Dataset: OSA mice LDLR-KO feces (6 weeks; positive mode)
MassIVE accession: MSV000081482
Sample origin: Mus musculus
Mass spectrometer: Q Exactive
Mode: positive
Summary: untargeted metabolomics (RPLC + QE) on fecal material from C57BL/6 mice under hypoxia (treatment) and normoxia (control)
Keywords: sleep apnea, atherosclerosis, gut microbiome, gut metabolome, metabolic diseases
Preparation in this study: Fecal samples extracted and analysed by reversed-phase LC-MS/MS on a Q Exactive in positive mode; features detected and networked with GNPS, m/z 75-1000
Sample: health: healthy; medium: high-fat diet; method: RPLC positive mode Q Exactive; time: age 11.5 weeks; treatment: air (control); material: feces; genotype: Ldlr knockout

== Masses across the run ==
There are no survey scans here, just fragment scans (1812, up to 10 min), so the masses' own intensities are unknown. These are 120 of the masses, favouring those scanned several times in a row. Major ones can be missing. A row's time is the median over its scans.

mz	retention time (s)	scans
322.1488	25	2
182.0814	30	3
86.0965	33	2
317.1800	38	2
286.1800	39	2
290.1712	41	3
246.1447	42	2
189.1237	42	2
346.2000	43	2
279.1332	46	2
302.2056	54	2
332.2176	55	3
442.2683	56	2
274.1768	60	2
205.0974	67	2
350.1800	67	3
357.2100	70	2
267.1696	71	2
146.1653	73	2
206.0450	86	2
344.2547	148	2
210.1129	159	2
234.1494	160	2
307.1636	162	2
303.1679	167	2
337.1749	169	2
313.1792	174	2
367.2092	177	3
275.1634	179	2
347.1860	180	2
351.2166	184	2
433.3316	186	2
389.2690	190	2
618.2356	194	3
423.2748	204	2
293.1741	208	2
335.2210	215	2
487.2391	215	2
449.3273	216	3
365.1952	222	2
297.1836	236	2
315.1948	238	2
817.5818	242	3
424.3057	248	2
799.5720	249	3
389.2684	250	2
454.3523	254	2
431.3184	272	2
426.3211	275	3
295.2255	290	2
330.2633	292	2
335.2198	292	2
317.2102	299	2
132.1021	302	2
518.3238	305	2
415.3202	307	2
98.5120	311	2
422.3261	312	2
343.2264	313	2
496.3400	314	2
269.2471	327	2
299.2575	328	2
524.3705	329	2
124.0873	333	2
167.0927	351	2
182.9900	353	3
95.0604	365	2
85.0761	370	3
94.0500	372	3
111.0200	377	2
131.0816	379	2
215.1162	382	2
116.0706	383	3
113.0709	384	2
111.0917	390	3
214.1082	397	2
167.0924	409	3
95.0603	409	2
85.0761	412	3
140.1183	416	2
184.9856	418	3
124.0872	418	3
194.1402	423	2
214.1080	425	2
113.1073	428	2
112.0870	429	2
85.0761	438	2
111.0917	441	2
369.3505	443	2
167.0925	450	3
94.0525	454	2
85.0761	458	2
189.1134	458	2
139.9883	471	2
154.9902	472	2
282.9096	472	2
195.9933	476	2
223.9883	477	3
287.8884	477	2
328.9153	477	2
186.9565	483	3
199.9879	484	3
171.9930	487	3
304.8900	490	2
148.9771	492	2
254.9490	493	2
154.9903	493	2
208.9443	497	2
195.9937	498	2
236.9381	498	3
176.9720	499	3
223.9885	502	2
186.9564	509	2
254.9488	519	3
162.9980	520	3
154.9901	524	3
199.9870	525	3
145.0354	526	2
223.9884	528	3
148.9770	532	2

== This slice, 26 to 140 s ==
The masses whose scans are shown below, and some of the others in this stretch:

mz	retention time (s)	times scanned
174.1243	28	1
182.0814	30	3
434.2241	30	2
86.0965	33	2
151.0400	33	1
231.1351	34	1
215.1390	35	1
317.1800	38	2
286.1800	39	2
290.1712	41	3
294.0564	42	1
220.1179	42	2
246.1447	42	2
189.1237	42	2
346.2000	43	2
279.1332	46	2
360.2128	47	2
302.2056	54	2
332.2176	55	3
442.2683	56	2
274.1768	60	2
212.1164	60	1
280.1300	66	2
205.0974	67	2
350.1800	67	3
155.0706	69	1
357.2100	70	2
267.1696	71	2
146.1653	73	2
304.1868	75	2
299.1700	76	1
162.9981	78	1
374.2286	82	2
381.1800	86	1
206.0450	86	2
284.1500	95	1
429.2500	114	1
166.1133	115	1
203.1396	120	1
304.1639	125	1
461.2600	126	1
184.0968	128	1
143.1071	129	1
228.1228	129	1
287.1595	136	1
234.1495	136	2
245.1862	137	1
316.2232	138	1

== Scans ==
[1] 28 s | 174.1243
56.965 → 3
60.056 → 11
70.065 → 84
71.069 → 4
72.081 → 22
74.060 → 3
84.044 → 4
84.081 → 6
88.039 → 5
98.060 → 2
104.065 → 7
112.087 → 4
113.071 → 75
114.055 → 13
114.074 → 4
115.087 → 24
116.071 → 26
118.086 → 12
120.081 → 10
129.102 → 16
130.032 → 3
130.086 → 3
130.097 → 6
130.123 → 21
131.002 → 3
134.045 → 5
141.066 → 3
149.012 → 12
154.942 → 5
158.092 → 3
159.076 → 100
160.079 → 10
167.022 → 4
C7H16N3O2+; most likely C7H15N3O2 as [M+H]+. No structure assigned. Class: Carboxylic acids and derivatives.
Peak formulas, by exact mass:
- 130.097 C5H12N3O+ (loss of C2H4O)
- 129.102 C6H13N2O+ (loss of CH3NO)
- 118.086 C5H12NO2+ (loss of C2H4N2)
- 116.071 C5H10NO2+ (loss of C2H6N2)
- 115.087 C5H11N2O+ (loss of C2H5NO)
- 114.055 C5H8NO2+ (loss of C2H8N2)
- 113.071 C5H9N2O+ (loss of C2H7NO)
- 88.039 C3H6NO2+ (loss of C4H10N2)
- 84.081 C5H10N+ (loss of C2H6N2O2)
- 72.081 C4H10N+
- 70.065 C4H8N+
Structure candidates for C7H15N3O2 [M+H]+, most likely first:
- NIO, CC(=N)NCCCC(N)C(=O)O 10%
- not listed 90%

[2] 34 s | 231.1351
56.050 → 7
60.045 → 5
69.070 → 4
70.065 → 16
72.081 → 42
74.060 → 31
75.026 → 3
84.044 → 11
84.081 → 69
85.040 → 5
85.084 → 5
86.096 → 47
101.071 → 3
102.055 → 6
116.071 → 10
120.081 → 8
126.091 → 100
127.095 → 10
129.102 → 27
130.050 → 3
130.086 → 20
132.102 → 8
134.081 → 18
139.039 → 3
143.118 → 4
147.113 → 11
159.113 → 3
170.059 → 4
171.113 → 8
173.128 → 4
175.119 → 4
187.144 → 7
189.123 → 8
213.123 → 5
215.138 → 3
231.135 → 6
[M+H]+ of C10H18N2O4, probably N,N'-Diacetyl-lysine, CC(=O)NCCCCC(NC(C)=O)C(=O)O. Class: Carboxylic acids and derivatives.
Peak formulas, by exact mass:
- 231.135 precursor
- 213.123 C10H17N2O3+ (loss of H2O)
- 189.123 C8H17N2O3+ (loss of C2H2O)
- 187.144 C9H19N2O2+ (loss of CO2)
- 173.128 C8H17N2O2+ (loss of C2H2O2)
- 171.113 C8H15N2O2+ (loss of C2H4O2)
- 147.113 C6H15N2O2+ (loss of C4H4O2)
- 143.118 C7H15N2O+ (loss of C3H4O3)
- 134.081 C5H12NO3+ (loss of C5H7NO)
- 132.102 C6H14NO2+ (loss of C4H5NO2)
- 130.086 C6H12NO2+
- 129.102 C6H13N2O+
- 126.091 C7H12NO+
- 120.081 C8H10N+
- 116.071 C5H10NO2+
- 102.055 C4H8NO2+
- 86.096 C5H12N+
- 85.040 C3H5N2O+
- 84.081 C5H10N+
- 84.044 C4H6NO+
- 74.060 C3H8NO+
- 72.081 C4H10N+
- 70.065 C4H8N+
- 69.070 C5H9+
- 60.045 C2H6NO+
- 56.050 C3H6N+
Structure candidates for C10H18N2O4 [M+H]+, most likely first:
- N,N'-Diacetyl-lysine, CC(=O)NCCCCC(NC(C)=O)C(=O)O 72%
- not listed 28%

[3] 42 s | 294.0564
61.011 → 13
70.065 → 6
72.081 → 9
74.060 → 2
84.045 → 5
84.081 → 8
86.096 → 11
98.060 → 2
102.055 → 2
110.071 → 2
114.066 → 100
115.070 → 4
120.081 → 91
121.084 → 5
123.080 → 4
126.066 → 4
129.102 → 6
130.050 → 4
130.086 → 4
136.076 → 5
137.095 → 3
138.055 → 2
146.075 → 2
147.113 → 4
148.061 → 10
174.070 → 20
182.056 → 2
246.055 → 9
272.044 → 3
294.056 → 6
Fragments with one fitting formula: 120.081 C8H10N+, 86.096 C5H12N+, 84.081 C5H10N+, 72.081 C4H10N+, 70.065 C4H8N+. Commonly read as 120.081 (phenylalanine immonium), though other structures fit. Ranked ion formulas (unconfirmed): C8H12N3O9+ 0.21.

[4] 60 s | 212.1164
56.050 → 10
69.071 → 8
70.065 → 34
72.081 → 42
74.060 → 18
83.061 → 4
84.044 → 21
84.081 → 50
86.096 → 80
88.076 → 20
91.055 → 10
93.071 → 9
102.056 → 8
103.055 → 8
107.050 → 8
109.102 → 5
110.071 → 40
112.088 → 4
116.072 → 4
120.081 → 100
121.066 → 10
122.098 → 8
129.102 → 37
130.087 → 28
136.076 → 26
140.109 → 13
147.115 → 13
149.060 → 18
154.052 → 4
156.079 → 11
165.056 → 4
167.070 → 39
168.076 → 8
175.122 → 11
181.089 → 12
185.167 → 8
Fragments with one fitting formula: 136.076 C8H10NO+, 120.081 C8H10N+, 103.055 C8H7+, 93.071 C7H9+, 91.055 C7H7+, 88.076 C4H10NO+, 86.096 C5H12N+, 84.081 C5H10N+, 74.060 C3H8NO+, 72.081 C4H10N+, 70.065 C4H8N+, 69.071 C5H9+, 56.050 C3H6N+. Commonly read as 136.076 (tyrosine immonium), 120.081 (phenylalanine immonium), 86.096 (leucine or isoleucine immonium), though other structures fit.

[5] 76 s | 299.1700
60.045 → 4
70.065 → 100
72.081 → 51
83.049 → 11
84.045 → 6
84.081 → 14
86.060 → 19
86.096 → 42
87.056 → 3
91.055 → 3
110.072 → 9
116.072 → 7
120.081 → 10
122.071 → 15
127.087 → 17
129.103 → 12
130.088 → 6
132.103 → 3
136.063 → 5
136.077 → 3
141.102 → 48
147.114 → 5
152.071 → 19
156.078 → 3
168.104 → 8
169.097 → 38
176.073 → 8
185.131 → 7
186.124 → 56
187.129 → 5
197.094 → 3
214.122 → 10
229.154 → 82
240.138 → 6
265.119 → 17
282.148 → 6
Fragments with one fitting formula: 129.103 C6H13N2O+, 120.081 C8H10N+, 86.096 C5H12N+, 86.060 C4H8NO+, 84.081 C5H10N+, 84.045 C4H6NO+, 72.081 C4H10N+, 70.065 C4H8N+. Commonly read as 86.096 (leucine or isoleucine immonium), 70.065 (proline immonium), though other structures fit.

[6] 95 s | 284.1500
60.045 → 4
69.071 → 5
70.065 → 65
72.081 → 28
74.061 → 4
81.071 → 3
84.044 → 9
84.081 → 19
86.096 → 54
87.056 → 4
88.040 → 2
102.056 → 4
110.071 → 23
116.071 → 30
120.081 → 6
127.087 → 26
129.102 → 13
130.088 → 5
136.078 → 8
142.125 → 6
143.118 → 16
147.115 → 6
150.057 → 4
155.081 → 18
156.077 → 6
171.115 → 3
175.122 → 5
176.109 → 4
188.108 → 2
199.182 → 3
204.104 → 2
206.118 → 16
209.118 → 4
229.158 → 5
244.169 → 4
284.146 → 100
Ranked ion formulas (unconfirmed): C14H22NO5+ 0.62. The first would be C14H21NO5 as [M+H]+. Assuming C14H22NO5+: assigned product ions: 209.118 C12H17O3+, 206.118 C12H16NO2+, 120.081 C8H10N+, 116.071 C5H10NO2+, 102.056 C4H8NO2+, 86.096 C5H12N+, 84.081 C5H10N+, 84.044 C4H6NO+, 81.071 C6H9+, 74.061 C3H8NO+, 72.081 C4H10N+, 70.065 C4H8N+, 69.071 C5H9+, 60.045 C2H6NO+.

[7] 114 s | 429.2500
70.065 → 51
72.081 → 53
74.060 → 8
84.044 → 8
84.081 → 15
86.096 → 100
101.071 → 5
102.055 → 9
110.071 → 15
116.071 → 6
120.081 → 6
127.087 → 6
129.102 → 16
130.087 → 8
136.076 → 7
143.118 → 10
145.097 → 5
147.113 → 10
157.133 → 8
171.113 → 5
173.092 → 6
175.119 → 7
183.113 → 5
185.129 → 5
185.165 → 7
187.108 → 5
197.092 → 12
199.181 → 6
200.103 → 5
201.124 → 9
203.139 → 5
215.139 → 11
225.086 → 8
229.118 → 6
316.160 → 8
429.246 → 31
Fragments with one fitting formula: 147.113 C6H15N2O2+, 145.097 C6H13N2O2+, 130.087 C6H12NO2+, 120.081 C8H10N+, 116.071 C5H10NO2+, 102.055 C4H8NO2+, 86.096 C5H12N+, 84.081 C5H10N+, 84.044 C4H6NO+, 74.060 C3H8NO+, 72.081 C4H10N+, 70.065 C4H8N+. Commonly read as 86.096 (leucine or isoleucine immonium), 84.081 (lysine or pipecolate immonium), 70.065 (proline immonium), though other structures fit. Ranked ion formulas (unconfirmed): C23H33N4O4+ 0.14.

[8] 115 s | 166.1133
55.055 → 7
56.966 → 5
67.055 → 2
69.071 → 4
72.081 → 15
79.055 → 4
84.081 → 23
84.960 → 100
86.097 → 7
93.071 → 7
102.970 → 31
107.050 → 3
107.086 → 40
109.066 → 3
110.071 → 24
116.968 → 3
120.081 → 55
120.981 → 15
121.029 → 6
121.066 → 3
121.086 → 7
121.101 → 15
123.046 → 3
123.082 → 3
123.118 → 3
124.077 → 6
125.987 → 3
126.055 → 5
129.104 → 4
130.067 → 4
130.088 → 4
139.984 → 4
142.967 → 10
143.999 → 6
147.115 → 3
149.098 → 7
Unknown.

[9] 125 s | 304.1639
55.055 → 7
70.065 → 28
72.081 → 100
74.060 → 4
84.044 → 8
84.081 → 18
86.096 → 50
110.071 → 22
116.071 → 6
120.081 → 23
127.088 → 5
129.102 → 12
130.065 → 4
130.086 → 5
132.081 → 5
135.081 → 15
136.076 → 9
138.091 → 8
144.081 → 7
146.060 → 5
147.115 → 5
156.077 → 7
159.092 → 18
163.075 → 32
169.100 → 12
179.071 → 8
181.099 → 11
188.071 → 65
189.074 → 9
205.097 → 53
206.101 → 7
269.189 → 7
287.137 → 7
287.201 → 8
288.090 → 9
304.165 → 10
Level 3: C16H21N3O3 | [M+H]+ | Val-trp or isomer | CC(C)C(N)C(=O)NC(Cc1c[nH]c2ccccc12)C(=O)O.
Peak formulas, by exact mass:
- 304.165 precursor
- 287.137 C16H19N2O3+ (loss of NH3)
- 205.097 C11H13N2O2+ (loss of C5H9NO)
- 188.071 C11H10NO2+
- 163.075 C10H11O2+
- 159.092 C10H11N2+
- 156.077 C6H10N3O2+
- 146.060 C9H8NO+
- 144.081 C10H10N+
- 136.076 C8H10NO+
- 135.081 C9H11O+
- 132.081 C9H10N+
- 130.086 C6H12NO2+
- 130.065 C9H8N+
- 129.102 C6H13N2O+
- 120.081 C8H10N+
- 116.071 C5H10NO2+
- 110.071 C5H8N3+
- 86.096 C5H12N+
- 84.081 C5H10N+
- 84.044 C4H6NO+
- 74.060 C3H8NO+
- 72.081 C4H10N+
- 70.065 C4H8N+
- 55.055 C4H7+

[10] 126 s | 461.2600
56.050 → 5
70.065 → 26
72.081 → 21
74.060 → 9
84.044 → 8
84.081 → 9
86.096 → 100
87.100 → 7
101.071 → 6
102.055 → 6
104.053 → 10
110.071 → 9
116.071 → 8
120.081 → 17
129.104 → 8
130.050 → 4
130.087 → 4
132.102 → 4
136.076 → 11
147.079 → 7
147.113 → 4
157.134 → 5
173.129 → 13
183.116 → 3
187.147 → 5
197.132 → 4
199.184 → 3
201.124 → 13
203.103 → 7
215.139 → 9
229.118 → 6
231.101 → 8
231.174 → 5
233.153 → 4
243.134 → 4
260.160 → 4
C20H37N4O8+; most likely C20H36N4O8 as [M+H]+. No structure assigned.
Peak formulas, by exact mass:
- 260.160 C11H22N3O4+
- 243.134 C11H19N2O4+
- 233.153 C15H21O2+
- 231.174 C16H23O+
- 231.101 C14H15O3+
- 229.118 C10H17N2O4+
- 215.139 C10H19N2O3+
- 203.103 C8H15N2O4+
- 201.124 C9H17N2O3+
- 197.132 C15H17+
- 173.129 C8H17N2O2+
- 157.134 C8H17N2O+
- 147.113 C6H15N2O2+
- 136.076 C8H10NO+
- 130.050 C5H8NO3+
- 120.081 C8H10N+
- 116.071 C5H10NO2+
- 110.071 C5H8N3+
- 102.055 C4H8NO2+
- 101.071 C4H9N2O+
- 86.096 C5H12N+
- 84.081 C5H10N+
- 84.044 C4H6NO+
- 74.060 C3H8NO+
- 72.081 C4H10N+
- 70.065 C4H8N+
- 56.050 C3H6N+

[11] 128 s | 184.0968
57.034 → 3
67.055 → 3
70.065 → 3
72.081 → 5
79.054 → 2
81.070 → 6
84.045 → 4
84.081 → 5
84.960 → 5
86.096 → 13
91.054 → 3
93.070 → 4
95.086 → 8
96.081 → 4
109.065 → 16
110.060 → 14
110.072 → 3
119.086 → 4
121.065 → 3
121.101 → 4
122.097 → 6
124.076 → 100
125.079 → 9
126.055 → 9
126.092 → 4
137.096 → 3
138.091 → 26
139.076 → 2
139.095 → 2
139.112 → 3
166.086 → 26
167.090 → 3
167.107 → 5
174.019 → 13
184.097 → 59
C9H14NO3+; most likely C9H13NO3 as [M+H]+. No structure assigned.
Peak formulas, by exact mass:
- 184.097 precursor
- 166.086 C9H12NO2+ (loss of H2O)
- 138.091 C8H12NO+ (loss of CH2O2)
- 126.055 C6H8NO2+ (loss of C3H6O)
- 124.076 C7H10NO+ (loss of C2H4O2)
- 122.097 C8H12N+ (loss of CH2O3)
- 110.060 C6H8NO+ (loss of C3H6O2)
- 109.065 C7H9O+ (loss of C2H5NO2)
- 95.086 C7H11+ (loss of C2H3NO3)
- 93.070 C7H9+ (loss of C2H5NO3)
- 86.096 C5H12N+ (loss of C4H2O3)
- 84.081 C5H10N+
- 81.070 C6H9+
- 72.081 C4H10N+
Structure candidates for C9H13NO3 [M+H]+, most likely first:
- CC1(C)OC(=O)C2C(=O)NCCC21 7%
- O=C(O)CC12CCCN1C(=O)CC2 (in silico) 4%
- not listed 89%

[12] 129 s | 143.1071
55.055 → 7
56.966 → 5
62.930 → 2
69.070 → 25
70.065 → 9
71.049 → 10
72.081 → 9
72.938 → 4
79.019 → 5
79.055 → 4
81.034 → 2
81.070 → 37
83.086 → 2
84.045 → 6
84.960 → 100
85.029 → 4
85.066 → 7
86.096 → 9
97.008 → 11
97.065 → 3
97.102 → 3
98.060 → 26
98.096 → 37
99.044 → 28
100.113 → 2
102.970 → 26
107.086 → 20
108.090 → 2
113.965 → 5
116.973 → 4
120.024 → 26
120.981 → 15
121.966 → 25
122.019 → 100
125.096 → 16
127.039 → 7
C8H15O2+; most likely C8H14O2 as [M+H]+. No structure assigned. Much of the strong signal is not assigned to this ion.

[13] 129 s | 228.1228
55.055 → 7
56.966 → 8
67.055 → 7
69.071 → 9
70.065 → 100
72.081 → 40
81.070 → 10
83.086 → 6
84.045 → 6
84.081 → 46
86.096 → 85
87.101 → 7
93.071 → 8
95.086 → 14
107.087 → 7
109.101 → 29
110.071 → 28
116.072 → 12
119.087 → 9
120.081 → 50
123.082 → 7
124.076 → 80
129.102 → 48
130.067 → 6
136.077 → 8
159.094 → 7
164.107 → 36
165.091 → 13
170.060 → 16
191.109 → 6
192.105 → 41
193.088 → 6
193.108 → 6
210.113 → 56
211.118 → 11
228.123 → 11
Ion formula C11H18NO4+; adduct and structure open.
Peak formulas, by exact mass:
- 228.123 precursor
- 210.113 C11H16NO3+ (loss of H2O)
- 165.091 C10H13O2+ (loss of CH5NO2)
- 164.107 C10H14NO+ (loss of CH2O2 + H2O)
- 124.076 C7H10NO+
- 120.081 C8H10N+
- 109.101 C8H13+
- 95.086 C7H11+
- 93.071 C7H9+
- 86.096 C5H12N+
- 84.081 C5H10N+
- 84.045 C4H6NO+
- 83.086 C6H11+
- 81.070 C6H9+
- 72.081 C4H10N+
- 70.065 C4H8N+
- 69.071 C5H9+
- 67.055 C5H7+
- 55.055 C4H7+

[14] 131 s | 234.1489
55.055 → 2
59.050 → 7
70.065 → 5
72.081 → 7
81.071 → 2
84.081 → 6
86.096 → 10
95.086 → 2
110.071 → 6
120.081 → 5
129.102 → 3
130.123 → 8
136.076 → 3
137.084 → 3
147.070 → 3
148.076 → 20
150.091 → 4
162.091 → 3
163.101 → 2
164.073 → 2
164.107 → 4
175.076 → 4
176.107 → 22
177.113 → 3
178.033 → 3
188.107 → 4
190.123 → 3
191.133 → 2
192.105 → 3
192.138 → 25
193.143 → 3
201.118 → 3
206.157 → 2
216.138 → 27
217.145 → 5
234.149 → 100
Ion formula C14H20NO2+; adduct and structure open.
Peak formulas, by exact mass:
- 234.149 precursor
- 216.138 C14H18NO+ (loss of H2O)
- 192.138 C12H18NO+ (loss of C2H2O)
- 190.123 C12H16NO+ (loss of C2H4O)
- 188.107 C12H14NO+ (loss of C2H6O)
- 176.107 C11H14NO+ (loss of C3H6O)
- 175.076 C11H11O2+ (loss of C3H9N)
- 164.107 C10H14NO+ (loss of C4H6O)
- 162.091 C10H12NO+ (loss of C4H8O)
- 150.091 C9H12NO+ (loss of C5H8O)
- 148.076 C9H10NO+ (loss of C5H10O)
- 136.076 C8H10NO+ (loss of C6H10O)
- 130.123 C7H16NO+
- 120.081 C8H10N+
- 95.086 C7H11+
- 86.096 C5H12N+
- 84.081 C5H10N+
- 81.071 C6H9+
- 72.081 C4H10N+
- 70.065 C4H8N+
- 59.050 C3H7O+
- 55.055 C4H7+

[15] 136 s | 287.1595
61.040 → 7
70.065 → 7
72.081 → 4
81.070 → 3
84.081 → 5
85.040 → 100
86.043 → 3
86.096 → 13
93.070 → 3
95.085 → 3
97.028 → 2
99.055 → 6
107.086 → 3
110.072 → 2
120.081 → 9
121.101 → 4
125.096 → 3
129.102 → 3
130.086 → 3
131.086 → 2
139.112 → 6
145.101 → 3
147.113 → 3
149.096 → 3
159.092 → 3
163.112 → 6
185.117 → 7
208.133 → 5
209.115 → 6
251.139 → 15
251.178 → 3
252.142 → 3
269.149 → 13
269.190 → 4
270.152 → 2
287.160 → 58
Best ion formula, uncertain: C13H23N2O5+.
Peak formulas, by exact mass:
- 287.160 precursor
- 269.149 C13H21N2O4+ (loss of H2O)
- 251.139 C13H19N2O3+ (loss of 2 H2O)
- 208.133 C12H18NO2+ (loss of CH5NO3)
- 185.117 C10H17O3+
- 163.112 C11H15O+
- 139.112 C9H15O+
- 120.081 C8H10N+
- 99.055 C4H7N2O+
- 86.096 C5H12N+
- 85.040 C3H5N2O+
- 84.081 C5H10N+
- 72.081 C4H10N+
- 70.065 C4H8N+

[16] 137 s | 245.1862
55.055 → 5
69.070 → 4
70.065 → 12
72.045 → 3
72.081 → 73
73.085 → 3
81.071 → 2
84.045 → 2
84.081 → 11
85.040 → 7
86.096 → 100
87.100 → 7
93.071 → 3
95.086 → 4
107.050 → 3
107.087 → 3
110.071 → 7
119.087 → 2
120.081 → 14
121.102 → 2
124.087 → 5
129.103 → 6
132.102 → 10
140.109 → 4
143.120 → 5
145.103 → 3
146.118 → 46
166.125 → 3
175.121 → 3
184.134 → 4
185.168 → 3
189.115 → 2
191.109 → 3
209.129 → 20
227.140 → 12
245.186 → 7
C12H25N2O3+; most likely C12H24N2O3 as [M+H]+. No structure assigned. Class: Carboxylic acids and derivatives.
Peak formulas, by exact mass:
- 245.186 precursor
- 184.134 C10H18NO2+ (loss of C2H7NO)
- 146.118 C7H16NO2+ (loss of C5H9NO)
- 132.102 C6H14NO2+
- 129.103 C6H13N2O+
- 120.081 C8H10N+
- 86.096 C5H12N+
- 85.040 C3H5N2O+
- 84.081 C5H10N+
- 72.081 C4H10N+
- 70.065 C4H8N+
- 69.070 C5H9+
- 55.055 C4H7+

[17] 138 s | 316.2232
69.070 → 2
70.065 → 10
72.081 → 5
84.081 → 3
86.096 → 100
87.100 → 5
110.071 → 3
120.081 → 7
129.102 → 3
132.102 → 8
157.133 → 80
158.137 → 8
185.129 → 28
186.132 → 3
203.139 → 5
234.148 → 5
C15H30N3O4+; most likely C15H29N3O4 as [M+H]+. No structure assigned.
Peak formulas, by exact mass:
- 234.148 C14H20NO2+
- 203.139 C9H19N2O3+
- 185.129 C9H17N2O2+
- 157.133 C8H17N2O+
- 132.102 C6H14NO2+
- 120.081 C8H10N+
- 86.096 C5H12N+
- 72.081 C4H10N+
- 70.065 C4H8N+
Structure candidates for C15H29N3O4 [M+H]+, most likely first:
- Ala-Ile-Ile, CCC(C)C(NC(=O)C(NC(=O)C(C)N)C(C)CC)C(=O)O 8%
- Ala-Ile-Leu, CCC(C)C(NC(=O)C(C)N)C(=O)NC(CC(C)C)C(=O)O 6%
- Ala-Leu-Ile, CCC(C)C(NC(=O)C(CC(C)C)NC(=O)C(C)N)C(=O)O 5%
- Ala-Leu-Leu, CC(C)CC(NC(=O)C(CC(C)C)NC(=O)C(C)N)C(=O)O 3%
- not listed 78%

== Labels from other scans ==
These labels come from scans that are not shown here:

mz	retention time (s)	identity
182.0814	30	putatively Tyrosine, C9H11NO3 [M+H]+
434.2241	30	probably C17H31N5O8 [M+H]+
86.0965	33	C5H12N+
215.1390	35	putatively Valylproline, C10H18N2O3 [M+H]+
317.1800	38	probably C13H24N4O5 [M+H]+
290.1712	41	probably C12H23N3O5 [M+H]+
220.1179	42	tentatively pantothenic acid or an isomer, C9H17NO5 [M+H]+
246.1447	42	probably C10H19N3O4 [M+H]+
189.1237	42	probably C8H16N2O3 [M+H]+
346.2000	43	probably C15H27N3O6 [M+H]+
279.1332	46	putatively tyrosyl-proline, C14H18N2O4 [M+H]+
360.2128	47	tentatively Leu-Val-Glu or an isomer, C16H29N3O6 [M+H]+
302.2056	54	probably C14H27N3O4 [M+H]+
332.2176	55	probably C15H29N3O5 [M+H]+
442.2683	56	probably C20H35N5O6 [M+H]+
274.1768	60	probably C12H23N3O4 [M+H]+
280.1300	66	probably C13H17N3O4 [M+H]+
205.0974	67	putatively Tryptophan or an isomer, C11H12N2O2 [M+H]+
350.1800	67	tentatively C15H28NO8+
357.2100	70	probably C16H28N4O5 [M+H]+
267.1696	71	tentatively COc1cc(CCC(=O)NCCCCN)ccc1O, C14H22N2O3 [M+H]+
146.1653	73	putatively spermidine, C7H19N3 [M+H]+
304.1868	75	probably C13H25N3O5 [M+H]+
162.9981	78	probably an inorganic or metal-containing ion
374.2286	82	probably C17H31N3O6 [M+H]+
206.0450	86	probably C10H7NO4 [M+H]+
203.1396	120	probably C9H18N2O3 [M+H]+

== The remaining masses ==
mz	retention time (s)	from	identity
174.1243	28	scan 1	probably C7H15N3O2 [M+H]+
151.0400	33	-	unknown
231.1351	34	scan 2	likely N,N'-Diacetyl-lysine, C10H18N2O4 [M+H]+
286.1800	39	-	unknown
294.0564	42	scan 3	unknown
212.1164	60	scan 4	unknown
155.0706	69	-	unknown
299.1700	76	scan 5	unknown
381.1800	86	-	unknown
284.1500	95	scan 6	unknown
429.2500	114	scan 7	unknown
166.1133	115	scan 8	unknown
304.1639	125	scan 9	tentatively Val-trp or an isomer, C16H21N3O3 [M+H]+
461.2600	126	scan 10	probably C20H36N4O8 [M+H]+
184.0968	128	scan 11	probably C9H13NO3 [M+H]+
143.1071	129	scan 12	probably C8H14O2 [M+H]+ (the spectrum may be mixed)
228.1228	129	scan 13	C11H18NO4+
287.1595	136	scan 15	tentatively C13H23N2O5+
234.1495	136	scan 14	C14H20NO2+
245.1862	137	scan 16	probably C12H24N2O3 [M+H]+
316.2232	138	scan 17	probably C15H29N3O4 [M+H]+